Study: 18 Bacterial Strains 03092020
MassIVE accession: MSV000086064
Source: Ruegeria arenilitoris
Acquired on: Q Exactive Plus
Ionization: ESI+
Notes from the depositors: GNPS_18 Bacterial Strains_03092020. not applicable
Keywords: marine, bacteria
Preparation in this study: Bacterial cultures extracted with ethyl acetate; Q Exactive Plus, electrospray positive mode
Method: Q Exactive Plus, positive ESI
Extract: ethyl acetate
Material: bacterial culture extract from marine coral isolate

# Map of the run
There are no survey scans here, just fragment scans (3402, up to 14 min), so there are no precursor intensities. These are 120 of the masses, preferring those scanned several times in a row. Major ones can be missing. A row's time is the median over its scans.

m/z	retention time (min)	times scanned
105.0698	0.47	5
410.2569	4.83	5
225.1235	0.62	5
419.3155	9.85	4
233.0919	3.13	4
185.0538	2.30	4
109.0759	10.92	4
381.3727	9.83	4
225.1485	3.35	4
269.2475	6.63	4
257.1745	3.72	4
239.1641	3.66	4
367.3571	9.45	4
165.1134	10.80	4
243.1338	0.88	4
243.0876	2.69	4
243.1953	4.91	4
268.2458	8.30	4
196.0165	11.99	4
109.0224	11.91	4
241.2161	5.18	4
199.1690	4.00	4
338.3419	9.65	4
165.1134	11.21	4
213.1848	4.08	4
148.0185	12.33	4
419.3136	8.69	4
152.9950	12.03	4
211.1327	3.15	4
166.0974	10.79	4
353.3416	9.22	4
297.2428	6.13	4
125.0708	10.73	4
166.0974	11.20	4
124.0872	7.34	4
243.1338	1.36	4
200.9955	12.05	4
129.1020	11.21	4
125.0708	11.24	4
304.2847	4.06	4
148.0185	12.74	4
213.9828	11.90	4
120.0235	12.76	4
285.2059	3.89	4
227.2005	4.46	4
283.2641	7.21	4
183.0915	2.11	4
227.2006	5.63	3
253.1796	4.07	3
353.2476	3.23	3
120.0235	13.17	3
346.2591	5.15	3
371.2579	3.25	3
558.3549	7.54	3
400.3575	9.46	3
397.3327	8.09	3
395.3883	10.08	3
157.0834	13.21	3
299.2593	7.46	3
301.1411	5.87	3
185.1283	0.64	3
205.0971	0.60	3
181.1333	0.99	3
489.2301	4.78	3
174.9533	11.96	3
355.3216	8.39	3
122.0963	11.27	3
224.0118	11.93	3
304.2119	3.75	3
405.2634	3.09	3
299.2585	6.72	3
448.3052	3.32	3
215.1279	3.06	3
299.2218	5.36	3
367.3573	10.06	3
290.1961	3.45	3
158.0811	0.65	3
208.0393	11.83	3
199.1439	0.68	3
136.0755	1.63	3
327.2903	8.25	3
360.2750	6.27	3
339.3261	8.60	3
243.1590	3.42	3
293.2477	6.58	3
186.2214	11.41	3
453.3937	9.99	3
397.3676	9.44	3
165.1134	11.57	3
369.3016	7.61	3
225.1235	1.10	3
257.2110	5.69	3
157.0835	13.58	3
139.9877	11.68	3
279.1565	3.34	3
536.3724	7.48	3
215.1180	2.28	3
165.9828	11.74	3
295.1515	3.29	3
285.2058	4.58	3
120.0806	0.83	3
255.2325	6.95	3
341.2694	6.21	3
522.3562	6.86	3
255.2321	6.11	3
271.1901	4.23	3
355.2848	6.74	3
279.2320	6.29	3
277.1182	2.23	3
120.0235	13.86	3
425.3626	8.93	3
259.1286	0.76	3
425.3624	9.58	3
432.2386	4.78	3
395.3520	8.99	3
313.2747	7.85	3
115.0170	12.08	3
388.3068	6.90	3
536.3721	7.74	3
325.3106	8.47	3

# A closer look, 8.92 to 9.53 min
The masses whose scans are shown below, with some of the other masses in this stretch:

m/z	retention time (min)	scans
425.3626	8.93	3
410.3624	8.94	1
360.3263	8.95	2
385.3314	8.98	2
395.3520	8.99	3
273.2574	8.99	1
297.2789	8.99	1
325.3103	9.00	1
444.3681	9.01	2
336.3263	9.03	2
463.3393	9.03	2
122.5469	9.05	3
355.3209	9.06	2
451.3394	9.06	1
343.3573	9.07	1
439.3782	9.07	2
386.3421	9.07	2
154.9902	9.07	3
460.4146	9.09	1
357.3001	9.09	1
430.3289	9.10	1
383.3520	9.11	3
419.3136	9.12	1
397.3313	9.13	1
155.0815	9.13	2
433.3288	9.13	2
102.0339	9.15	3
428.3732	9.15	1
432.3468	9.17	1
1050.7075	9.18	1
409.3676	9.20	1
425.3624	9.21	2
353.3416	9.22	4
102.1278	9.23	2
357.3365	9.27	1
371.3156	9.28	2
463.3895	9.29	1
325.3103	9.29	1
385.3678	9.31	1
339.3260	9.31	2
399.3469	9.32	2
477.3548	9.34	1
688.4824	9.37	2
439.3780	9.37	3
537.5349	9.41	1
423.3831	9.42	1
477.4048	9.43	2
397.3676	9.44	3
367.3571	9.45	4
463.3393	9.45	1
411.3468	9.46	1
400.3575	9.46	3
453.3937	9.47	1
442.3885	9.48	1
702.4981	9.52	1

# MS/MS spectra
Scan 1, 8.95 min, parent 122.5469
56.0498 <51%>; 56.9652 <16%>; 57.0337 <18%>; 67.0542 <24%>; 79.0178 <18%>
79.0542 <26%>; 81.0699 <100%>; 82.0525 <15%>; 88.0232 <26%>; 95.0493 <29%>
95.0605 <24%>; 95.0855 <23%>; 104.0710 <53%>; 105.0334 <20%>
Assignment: Unknown.

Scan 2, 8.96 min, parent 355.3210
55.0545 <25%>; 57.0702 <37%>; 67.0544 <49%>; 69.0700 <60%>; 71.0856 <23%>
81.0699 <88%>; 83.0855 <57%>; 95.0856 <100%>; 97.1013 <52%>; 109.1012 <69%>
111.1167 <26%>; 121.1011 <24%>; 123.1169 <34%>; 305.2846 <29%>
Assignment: The ion is C22H43O3+. Confidence 1.00.
Peaks:
305.2846 C21H37O+
123.1169 C9H15+
121.1011 C9H13+
111.1167 C8H15+
109.1012 C8H13+
97.1013 C7H13+
95.0856 C7H11+
83.0855 C6H11+
81.0699 C6H9+
71.0856 C5H11+
69.0700 C5H9+
67.0544 C5H7+
57.0702 C4H9+
55.0545 C4H7+

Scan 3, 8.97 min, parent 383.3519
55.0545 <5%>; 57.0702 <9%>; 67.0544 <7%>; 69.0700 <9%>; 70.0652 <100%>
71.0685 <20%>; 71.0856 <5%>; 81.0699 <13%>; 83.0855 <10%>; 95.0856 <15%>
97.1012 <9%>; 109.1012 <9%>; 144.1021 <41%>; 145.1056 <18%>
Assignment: Small ions: 144.1021 C7H14NO2+, 109.1012 C8H13+, 97.1012 C7H13+, 95.0856 C7H11+, 83.0855 C6H11+, 81.0699 C6H9+, 70.0652 C4H8N+, 69.0700 C5H9+, 67.0544 C5H7+, 57.0702 C4H9+.

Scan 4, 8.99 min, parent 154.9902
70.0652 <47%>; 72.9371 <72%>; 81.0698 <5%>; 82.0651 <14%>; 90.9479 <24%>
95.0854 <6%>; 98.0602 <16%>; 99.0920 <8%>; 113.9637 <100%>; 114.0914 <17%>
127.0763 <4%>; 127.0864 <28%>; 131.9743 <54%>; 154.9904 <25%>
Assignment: Reads as iron adduct ion (FeC4H7N2O+). Confidence 0.95.

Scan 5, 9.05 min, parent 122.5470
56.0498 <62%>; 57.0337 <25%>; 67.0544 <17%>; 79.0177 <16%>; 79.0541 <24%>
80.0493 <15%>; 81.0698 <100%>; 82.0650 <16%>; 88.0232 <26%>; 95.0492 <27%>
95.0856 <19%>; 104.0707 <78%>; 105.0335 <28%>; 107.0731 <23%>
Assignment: No annotation.

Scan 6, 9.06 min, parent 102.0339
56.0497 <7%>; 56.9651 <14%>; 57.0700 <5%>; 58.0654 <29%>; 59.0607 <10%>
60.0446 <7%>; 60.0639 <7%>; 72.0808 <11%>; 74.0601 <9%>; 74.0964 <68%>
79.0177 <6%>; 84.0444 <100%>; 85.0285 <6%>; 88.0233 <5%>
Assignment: Not annotated.

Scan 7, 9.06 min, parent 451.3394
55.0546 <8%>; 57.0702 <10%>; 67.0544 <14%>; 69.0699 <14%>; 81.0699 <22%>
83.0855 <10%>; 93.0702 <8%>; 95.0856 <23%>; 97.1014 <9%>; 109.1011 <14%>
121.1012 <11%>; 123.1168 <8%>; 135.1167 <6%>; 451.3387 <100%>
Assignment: The ion is C25H48NaO5+. Another ion of the same compound would help confirm this. Confidence 0.94.
Peaks:
451.3387 precursor
135.1167 C10H15+
123.1168 C9H15+
121.1012 C9H13+
109.1011 C8H13+
97.1014 C7H13+
95.0856 C7H11+
93.0702 C7H9+
83.0855 C6H11+
81.0699 C6H9+
69.0699 C5H9+
67.0544 C5H7+
57.0702 C4H9+
55.0546 C4H7+

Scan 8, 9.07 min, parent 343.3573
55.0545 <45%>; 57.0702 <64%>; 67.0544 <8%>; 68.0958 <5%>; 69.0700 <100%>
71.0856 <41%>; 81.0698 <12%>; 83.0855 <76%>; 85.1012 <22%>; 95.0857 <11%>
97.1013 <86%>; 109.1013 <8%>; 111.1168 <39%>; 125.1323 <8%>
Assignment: C22H47O2+; most likely C22H46O2 as [M+H]+. No structure assigned. Confidence 0.93. Likely class: Fatty Acyls.
Peaks:
125.1323 C9H17+
111.1168 C8H15+
109.1013 C8H13+
97.1013 C7H13+
95.0857 C7H11+
85.1012 C6H13+
83.0855 C6H11+
81.0698 C6H9+
71.0856 C5H11+
69.0700 C5H9+
67.0544 C5H7+
57.0702 C4H9+
55.0545 C4H7+
Structure candidates for C22H46O2 [M+H]+, most likely first:
1,22-Docosanediol, OCCCCCCCCCCCCCCCCCCCCCCO: 0.06
docosane-1,13-diol, CCCCCCCCCC(O)CCCCCCCCCCCCO: 0.05
CC(O)CCCCCCCCCCCCCCCCCCCCO (in silico): 0.03
CCCCCCCCCCC(O)CCCCCCCCCCCO (in silico): 0.03
none of these: 0.83

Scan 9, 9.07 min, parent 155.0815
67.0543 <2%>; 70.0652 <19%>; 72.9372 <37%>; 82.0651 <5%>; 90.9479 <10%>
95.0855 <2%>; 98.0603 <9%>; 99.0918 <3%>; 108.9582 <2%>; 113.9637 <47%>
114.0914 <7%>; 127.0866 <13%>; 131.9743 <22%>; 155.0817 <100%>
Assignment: The ion is C7H11N2O2+.

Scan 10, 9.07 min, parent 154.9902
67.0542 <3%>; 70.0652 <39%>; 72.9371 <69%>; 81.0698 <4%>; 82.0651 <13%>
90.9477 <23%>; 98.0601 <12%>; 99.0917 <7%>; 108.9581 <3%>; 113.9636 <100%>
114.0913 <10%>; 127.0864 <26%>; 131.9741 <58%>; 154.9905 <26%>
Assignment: Reads as iron adduct ion (FeC4H7N2O+). Confidence 0.95.

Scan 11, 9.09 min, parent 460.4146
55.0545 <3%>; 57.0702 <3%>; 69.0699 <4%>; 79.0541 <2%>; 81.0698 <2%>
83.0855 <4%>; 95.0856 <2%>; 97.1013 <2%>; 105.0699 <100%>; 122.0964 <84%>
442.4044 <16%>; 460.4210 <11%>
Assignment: C30H54NO2+; most likely C30H53NO2 as [M+H]+. No structure assigned. Confidence 1.00.
Peaks:
442.4044 C30H52NO+
122.0964 C8H12N+
105.0699 C8H9+
69.0699 C5H9+
Structure candidates for C30H53NO2 [M+H]+, most likely first:
CCCCCCCCCCCCCCCCCCCC(O)CC(=O)NCCc1ccccc1 (in silico): 0.04
CCCCCCCC(O)CCCCCCCCCCCCCC(=O)NCCc1ccccc1 (in silico): 0.03
CCCCCCCCCCCCCCC(O)CCCCCCC(=O)NCCc1ccccc1 (in silico): 0.03
CCCCCCC(O)CCCCCCCCCCCCCCC(=O)NCCc1ccccc1 (in silico): 0.03
CCCCCC(O)CCCCCCCCCCCCCCCC(=O)NCCc1ccccc1 (in silico): 0.03
none of these: 0.84

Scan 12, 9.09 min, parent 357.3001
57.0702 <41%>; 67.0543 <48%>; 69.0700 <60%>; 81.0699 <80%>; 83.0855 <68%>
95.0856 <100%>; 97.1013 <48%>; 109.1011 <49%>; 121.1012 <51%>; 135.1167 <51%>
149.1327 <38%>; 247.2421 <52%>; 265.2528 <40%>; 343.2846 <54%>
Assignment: Lipid MG 18:1 (C21H40O4, [M+H]+); chains and positions are not fixed. Confidence 0.96.
Peaks:
343.2846 C20H39O4+
265.2528 C18H33O+
247.2421 C18H31+
149.1327 C11H17+
135.1167 C10H15+
121.1012 C9H13+
109.1011 C8H13+
97.1013 C7H13+
95.0856 C7H11+
83.0855 C6H11+
81.0699 C6H9+
69.0700 C5H9+
67.0543 C5H7+
57.0702 C4H9+

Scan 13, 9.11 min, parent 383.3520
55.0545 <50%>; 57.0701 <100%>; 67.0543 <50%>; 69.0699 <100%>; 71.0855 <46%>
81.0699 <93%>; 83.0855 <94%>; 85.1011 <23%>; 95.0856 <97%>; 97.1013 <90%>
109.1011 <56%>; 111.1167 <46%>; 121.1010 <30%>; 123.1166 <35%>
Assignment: A weak lead: FA 24:1;O, C24H46O3, [M+H]+. Confidence 0.58.
Peaks:
123.1166 C9H15+
121.1010 C9H13+
111.1167 C8H15+
109.1011 C8H13+
97.1013 C7H13+
95.0856 C7H11+
85.1011 C6H13+
83.0855 C6H11+
81.0699 C6H9+
71.0855 C5H11+
69.0699 C5H9+
67.0543 C5H7+
57.0701 C4H9+
55.0545 C4H7+

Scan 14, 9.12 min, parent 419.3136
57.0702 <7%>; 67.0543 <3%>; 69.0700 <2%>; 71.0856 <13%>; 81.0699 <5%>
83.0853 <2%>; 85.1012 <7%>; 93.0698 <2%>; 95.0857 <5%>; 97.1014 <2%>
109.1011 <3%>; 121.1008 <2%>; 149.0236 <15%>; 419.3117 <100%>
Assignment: Small ions: 121.1008 C9H13+, 109.1011 C8H13+, 97.1014 C7H13+, 95.0857 C7H11+, 93.0698 C7H9+, 85.1012 C6H13+, 83.0853 C6H11+, 81.0699 C6H9+, 71.0856 C5H11+, 69.0700 C5H9+, 67.0543 C5H7+, 57.0702 C4H9+. Ranked ion formulas (unconfirmed): C26H43O4+, score 0.48; C24H44NaO4+, score 0.11. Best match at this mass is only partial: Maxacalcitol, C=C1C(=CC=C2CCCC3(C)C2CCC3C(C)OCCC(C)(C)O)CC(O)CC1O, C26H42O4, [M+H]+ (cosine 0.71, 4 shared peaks).

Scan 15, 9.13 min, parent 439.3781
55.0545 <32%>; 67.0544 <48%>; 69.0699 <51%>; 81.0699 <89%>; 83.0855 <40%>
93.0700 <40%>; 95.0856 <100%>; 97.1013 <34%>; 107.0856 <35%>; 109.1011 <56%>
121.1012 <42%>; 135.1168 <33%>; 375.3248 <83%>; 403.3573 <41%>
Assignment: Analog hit: MG 24:1 | [M+H]+ | delta -2.0157 | -H2. 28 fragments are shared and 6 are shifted. Formula C27H50O4, [M+H]+. The formula is firmer than the structure.
Peaks:
135.1168 C10H15+
121.1012 C9H13+
109.1011 C8H13+
107.0856 C8H11+
97.1013 C7H13+
95.0856 C7H11+
93.0700 C7H9+
83.0855 C6H11+
81.0699 C6H9+
69.0699 C5H9+
67.0544 C5H7+
55.0545 C4H7+

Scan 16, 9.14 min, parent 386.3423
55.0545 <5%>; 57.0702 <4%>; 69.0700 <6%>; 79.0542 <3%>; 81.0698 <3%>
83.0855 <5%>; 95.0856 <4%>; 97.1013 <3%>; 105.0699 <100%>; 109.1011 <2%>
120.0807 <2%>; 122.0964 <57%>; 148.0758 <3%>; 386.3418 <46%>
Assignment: A weak lead: FA 18:1 amide of phenethylamine, C26H43NO, [M+H]+. Confidence 0.53.
Peaks:
386.3418 precursor
122.0964 C8H12N+
105.0699 C8H9+
95.0856 C7H11+
83.0855 C6H11+
69.0700 C5H9+
55.0545 C4H7+

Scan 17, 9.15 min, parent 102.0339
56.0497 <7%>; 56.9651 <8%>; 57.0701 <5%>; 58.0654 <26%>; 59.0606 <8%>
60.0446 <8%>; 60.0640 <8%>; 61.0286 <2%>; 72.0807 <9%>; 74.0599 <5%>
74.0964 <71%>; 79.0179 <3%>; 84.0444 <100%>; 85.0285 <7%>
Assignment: No annotation.

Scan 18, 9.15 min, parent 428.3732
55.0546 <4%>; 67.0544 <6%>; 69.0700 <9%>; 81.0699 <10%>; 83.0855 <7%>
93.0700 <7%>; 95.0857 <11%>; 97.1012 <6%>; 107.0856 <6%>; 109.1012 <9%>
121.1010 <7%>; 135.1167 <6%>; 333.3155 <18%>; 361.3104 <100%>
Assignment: The ion is C25H50NO4+. Confidence 1.00.
Peaks:
361.3104 C24H41O2+
333.3155 C23H41O+
135.1167 C10H15+
121.1010 C9H13+
109.1012 C8H13+
107.0856 C8H11+
97.1012 C7H13+
95.0857 C7H11+
93.0700 C7H9+
83.0855 C6H11+
81.0699 C6H9+
69.0700 C5H9+
67.0544 C5H7+
55.0546 C4H7+

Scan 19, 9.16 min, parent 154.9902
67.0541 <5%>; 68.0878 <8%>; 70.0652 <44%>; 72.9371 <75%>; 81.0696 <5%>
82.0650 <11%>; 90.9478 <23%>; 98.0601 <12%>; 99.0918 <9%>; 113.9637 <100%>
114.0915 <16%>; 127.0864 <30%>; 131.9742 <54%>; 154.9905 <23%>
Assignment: Reads as iron adduct ion (FeC4H7N2O+). Confidence 0.95.

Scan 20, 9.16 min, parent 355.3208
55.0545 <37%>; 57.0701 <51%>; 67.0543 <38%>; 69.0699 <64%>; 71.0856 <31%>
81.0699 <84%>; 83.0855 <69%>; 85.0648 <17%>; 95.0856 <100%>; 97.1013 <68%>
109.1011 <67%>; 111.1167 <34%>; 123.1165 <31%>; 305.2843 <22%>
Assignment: C22H43O3+; most likely C22H42O3 as [M+H]+. No structure assigned. Confidence 0.88.
Peaks:
305.2843 C21H37O+
123.1165 C9H15+
111.1167 C8H15+
109.1011 C8H13+
97.1013 C7H13+
95.0856 C7H11+
85.0648 C5H9O+
83.0855 C6H11+
81.0699 C6H9+
71.0856 C5H11+
69.0699 C5H9+
67.0543 C5H7+
57.0701 C4H9+
55.0545 C4H7+

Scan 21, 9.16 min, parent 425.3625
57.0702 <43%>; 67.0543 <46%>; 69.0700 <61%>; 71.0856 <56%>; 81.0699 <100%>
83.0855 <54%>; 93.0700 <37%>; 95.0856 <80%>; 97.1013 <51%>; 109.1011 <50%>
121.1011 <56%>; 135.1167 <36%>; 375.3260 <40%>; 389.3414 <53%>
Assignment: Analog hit: MG 24:1 | [M+H]+ | delta -16.0313 | -CH4. (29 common, 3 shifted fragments) Ion C26H49O4+, neutral C26H48O4. The formula is firmer than the structure.
Peaks:
135.1167 C10H15+
121.1011 C9H13+
109.1011 C8H13+
97.1013 C7H13+
95.0856 C7H11+
93.0700 C7H9+
83.0855 C6H11+
81.0699 C6H9+
71.0856 C5H11+
69.0700 C5H9+
67.0543 C5H7+
57.0702 C4H9+

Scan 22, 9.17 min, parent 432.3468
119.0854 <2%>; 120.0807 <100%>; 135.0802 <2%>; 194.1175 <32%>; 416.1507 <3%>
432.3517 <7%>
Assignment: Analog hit: Phe-C17:0 | CCCCCCCCCCCCCCCCC(=O)NC(Cc1ccccc1)C(=O)O | [M+H]+ | delta +14.0157 | +CH2. (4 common, 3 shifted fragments) Ion C27H46NO3+, neutral C27H45NO3. Probably one more CH2 (methylated form or homolog); the site is not known.
Peaks:
432.3517 precursor
194.1175 C11H16NO2+
135.0802 C9H11O+
120.0807 C8H10N+

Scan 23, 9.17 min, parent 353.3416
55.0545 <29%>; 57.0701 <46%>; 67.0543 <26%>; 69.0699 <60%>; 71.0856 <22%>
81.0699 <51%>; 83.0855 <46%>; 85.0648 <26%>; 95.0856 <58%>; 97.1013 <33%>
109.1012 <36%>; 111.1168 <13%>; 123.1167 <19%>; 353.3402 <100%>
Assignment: Probably FA 23:1, C23H44O2, as [M+H]+. Confidence 0.83.
Peaks:
353.3402 precursor
123.1167 C9H15+
111.1168 C8H15+
109.1012 C8H13+
97.1013 C7H13+
95.0856 C7H11+
85.0648 C5H9O+
83.0855 C6H11+
81.0699 C6H9+
71.0856 C5H11+
69.0699 C5H9+
67.0543 C5H7+
57.0701 C4H9+
55.0545 C4H7+

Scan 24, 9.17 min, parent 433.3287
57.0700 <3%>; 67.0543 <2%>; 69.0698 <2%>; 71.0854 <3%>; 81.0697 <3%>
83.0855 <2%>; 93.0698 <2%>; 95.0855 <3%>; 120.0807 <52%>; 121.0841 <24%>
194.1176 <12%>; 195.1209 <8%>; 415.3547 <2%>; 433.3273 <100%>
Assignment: Small ions: 120.0807 C8H10N+, 95.0855 C7H11+, 81.0697 C6H9+, 57.0700 C4H9+.

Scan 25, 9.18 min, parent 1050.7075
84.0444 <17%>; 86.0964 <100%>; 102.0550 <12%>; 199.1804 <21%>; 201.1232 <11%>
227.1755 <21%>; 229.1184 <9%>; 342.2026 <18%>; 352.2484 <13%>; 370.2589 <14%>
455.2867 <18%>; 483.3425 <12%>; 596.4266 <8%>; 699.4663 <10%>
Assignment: C54H96N7O13+; most likely C54H95N7O13 as [M+H]+. No structure assigned. Confidence 0.98. Likely class: Peptidomimetics.
Peaks:
229.1184 C10H17N2O4+
227.1755 C12H23N2O2+
201.1232 C9H17N2O3+
199.1804 C11H23N2O+
102.0550 C4H8NO2+
86.0964 C5H12N+
84.0444 C4H6NO+
Structure candidates for C54H95N7O13 [M+H]+, most likely first:
CC(C)CCCCCCCCCC1CC(=O)NC(CCC(=O)O)C(=O)NC(CC(C)C)C(=O)NC(CC(C)C)C(=O)NC(CC(C)C)C(=O)NC(CC(=O)O)C(=O)NC(CC(C)C)C(=O)NC(CC(C)C)C(=O)O1 (in silico): 0.19
[Ile4,7]Surfactin, CCCCCCCCCCCCC1CC(=O)NC(CCC(=O)O)C(=O)NC(CC(C)C)C(=O)NC(CC(C)C)C(=O)NC(C(C)CC)C(=O)NC(CC(=O)O)C(=O)NC(CC(C)C)C(=O)NC(C(C)CC)C(=O)O1: 0.03
none of these: 0.78

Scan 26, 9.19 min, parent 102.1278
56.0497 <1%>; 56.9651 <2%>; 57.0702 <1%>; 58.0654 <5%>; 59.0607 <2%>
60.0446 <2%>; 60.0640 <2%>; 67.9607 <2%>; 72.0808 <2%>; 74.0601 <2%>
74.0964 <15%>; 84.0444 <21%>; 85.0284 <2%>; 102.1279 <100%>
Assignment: The ion is C6H16N+.

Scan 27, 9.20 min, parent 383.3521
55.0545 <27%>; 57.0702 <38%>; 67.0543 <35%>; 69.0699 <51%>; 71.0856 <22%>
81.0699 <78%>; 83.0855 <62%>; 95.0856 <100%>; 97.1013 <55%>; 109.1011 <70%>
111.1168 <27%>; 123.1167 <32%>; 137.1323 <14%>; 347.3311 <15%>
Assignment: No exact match. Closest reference: FA 22:1 ([M+H]+ 339.3258), shifted by +44.0262 (+C2H4O). 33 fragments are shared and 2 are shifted. Ion C24H47O3+, neutral C24H46O3.
Peaks:
347.3311 C24H43O+
137.1323 C10H17+
123.1167 C9H15+
111.1168 C8H15+
109.1011 C8H13+
97.1013 C7H13+
95.0856 C7H11+
83.0855 C6H11+
81.0699 C6H9+
71.0856 C5H11+
69.0699 C5H9+
67.0543 C5H7+
57.0702 C4H9+
55.0545 C4H7+

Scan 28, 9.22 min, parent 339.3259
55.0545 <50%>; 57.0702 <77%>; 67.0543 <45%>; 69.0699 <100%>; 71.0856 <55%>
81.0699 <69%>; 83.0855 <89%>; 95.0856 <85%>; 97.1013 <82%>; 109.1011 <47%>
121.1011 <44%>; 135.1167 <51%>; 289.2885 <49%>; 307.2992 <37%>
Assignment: The ion is C22H43O2+. Confidence 1.00. Likely class: Fatty Acyls.
Peaks:
307.2992 C21H39O+
289.2885 C21H37+
135.1167 C10H15+
121.1011 C9H13+
109.1011 C8H13+
97.1013 C7H13+
95.0856 C7H11+
83.0855 C6H11+
81.0699 C6H9+
71.0856 C5H11+
69.0699 C5H9+
67.0543 C5H7+
57.0702 C4H9+
55.0545 C4H7+

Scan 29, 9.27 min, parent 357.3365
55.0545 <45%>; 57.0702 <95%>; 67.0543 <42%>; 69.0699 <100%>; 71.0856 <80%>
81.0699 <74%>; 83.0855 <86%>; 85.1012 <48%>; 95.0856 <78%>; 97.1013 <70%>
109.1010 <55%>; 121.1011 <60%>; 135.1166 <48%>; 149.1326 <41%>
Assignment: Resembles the [M+H]+ spectrum of Methyl 12-hydroxyoctadecanoate (CCCCCCC(O)CCCCCCCCCCC(=O)OC, m/z 315.2894); the precursor differs by +C3H6. 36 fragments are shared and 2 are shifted. Ion C22H45O3+, neutral C22H44O3. Most simply C3H6 more (longer chain), position undetermined.
Peaks:
149.1326 C11H17+
135.1166 C10H15+
121.1011 C9H13+
109.1010 C8H13+
97.1013 C7H13+
95.0856 C7H11+
85.1012 C6H13+
83.0855 C6H11+
81.0699 C6H9+
71.0856 C5H11+
69.0699 C5H9+
67.0543 C5H7+
57.0702 C4H9+
55.0545 C4H7+

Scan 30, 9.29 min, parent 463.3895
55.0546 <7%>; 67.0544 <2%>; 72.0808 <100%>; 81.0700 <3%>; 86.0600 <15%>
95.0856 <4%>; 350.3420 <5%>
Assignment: The ion is C28H51N2O3+. Confidence 0.99.
Peaks:
350.3420 C23H44NO+
95.0856 C7H11+
86.0600 C4H8NO+
72.0808 C4H10N+
55.0546 C4H7+

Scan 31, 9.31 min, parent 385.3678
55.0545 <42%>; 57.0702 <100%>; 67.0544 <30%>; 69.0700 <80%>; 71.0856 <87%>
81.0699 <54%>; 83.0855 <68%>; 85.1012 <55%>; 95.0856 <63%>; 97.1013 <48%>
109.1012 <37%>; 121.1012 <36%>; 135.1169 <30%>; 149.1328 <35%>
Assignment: C24H49O3+; most likely C24H48O3 as [M+H]+. No structure assigned. Confidence 0.99. Likely class: Fatty Acyls.
Peaks:
149.1328 C11H17+
135.1169 C10H15+
121.1012 C9H13+
109.1012 C8H13+
97.1013 C7H13+
95.0856 C7H11+
85.1012 C6H13+
83.0855 C6H11+
81.0699 C6H9+
71.0856 C5H11+
69.0700 C5H9+
67.0544 C5H7+
57.0702 C4H9+
55.0545 C4H7+

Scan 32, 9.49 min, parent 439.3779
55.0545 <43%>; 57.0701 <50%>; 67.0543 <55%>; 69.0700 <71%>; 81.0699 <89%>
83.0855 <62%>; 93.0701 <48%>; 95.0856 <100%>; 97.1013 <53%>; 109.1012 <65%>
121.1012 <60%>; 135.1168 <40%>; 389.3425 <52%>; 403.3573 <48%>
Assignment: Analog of MG 24:1; mass difference -2.0157, -H2. 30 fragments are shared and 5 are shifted. So [M+H]+ of C27H50O4. Probably two fewer hydrogens (one more ring or double bond); the site is not known. The formula is firmer than the structure.
Peaks:
135.1168 C10H15+
121.1012 C9H13+
109.1012 C8H13+
97.1013 C7H13+
95.0856 C7H11+
93.0701 C7H9+
83.0855 C6H11+
81.0699 C6H9+
69.0700 C5H9+
67.0543 C5H7+
57.0701 C4H9+
55.0545 C4H7+

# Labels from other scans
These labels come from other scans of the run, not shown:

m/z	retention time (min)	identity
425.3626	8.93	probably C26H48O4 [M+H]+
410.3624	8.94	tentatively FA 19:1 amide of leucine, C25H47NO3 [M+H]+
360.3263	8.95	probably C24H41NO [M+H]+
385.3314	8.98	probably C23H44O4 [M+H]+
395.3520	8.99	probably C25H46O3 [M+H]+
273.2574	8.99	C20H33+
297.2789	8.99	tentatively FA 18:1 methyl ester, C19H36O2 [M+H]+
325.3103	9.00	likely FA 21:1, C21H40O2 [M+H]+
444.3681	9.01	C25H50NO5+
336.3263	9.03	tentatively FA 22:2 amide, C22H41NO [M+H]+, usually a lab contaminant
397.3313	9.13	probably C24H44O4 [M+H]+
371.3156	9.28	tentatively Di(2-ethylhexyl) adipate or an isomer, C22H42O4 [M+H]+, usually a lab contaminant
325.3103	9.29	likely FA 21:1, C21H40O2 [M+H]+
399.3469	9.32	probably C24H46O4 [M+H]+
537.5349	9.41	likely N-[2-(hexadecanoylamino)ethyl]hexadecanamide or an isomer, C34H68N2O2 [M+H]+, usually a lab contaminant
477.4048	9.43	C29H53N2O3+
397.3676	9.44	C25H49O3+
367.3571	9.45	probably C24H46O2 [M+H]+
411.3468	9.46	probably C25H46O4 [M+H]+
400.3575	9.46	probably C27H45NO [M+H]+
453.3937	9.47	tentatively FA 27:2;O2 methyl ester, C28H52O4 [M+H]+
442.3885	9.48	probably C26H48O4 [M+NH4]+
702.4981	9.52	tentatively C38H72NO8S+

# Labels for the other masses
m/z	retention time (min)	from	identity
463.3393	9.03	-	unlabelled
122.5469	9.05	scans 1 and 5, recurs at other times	unlabelled (perhaps background, or a peak's tail)
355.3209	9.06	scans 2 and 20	probably C22H42O3 [M+H]+
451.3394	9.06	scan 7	probably C25H48NaO5+
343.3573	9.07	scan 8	probably C22H46O2 [M+H]+
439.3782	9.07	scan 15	probably C27H50O4 [M+H]+
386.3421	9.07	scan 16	tentatively FA 18:1 amide of phenethylamine, C26H43NO [M+H]+
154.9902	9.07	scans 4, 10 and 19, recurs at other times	probably an iron adduct ion (perhaps background, or a peak's tail)
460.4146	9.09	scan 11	probably C30H53NO2 [M+H]+
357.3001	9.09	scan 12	MG 18:1, C21H40O4 [M+H]+
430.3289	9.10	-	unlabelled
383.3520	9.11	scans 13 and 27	tentatively FA 24:1;O, C24H46O3 [M+H]+
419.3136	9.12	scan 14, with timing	probably [M+Na]+ of the molecule that gives 397.3313 (C24H44O4)
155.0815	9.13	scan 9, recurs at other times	probably C7H11N2O2+ (perhaps background, or a peak's tail)
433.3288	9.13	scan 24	unlabelled
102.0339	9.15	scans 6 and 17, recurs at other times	unlabelled (perhaps background, or a peak's tail)
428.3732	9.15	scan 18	C25H50NO4+
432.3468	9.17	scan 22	probably C27H45NO3 [M+H]+
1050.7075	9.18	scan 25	probably C54H95N7O13 [M+H]+
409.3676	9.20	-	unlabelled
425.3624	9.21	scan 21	probably C26H48O4 [M+H]+
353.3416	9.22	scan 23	likely FA 23:1, C23H44O2 [M+H]+
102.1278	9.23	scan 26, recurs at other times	probably C6H16N+ (perhaps background, or a peak's tail)
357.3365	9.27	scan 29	probably C22H44O3 [M+H]+
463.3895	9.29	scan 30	C28H51N2O3+
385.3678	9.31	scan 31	probably C24H48O3 [M+H]+
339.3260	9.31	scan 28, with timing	probably [M+H-H2O]+ of the molecule that gives 357.3365 (C22H44O3)
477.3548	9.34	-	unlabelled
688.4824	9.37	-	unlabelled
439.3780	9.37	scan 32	probably C27H50O4 [M+H]+
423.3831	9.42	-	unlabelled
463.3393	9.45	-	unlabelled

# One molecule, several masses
- At 9.13 min, 2 masses probably come from one molecule, C24H44O4: 397.3313 [M+H]+ and 419.3136 [M+Na]+.
- At 9.27 min, 2 masses probably come from one molecule, C22H44O3: 357.3365 [M+H]+ and 339.3260 [M+H-H2O]+.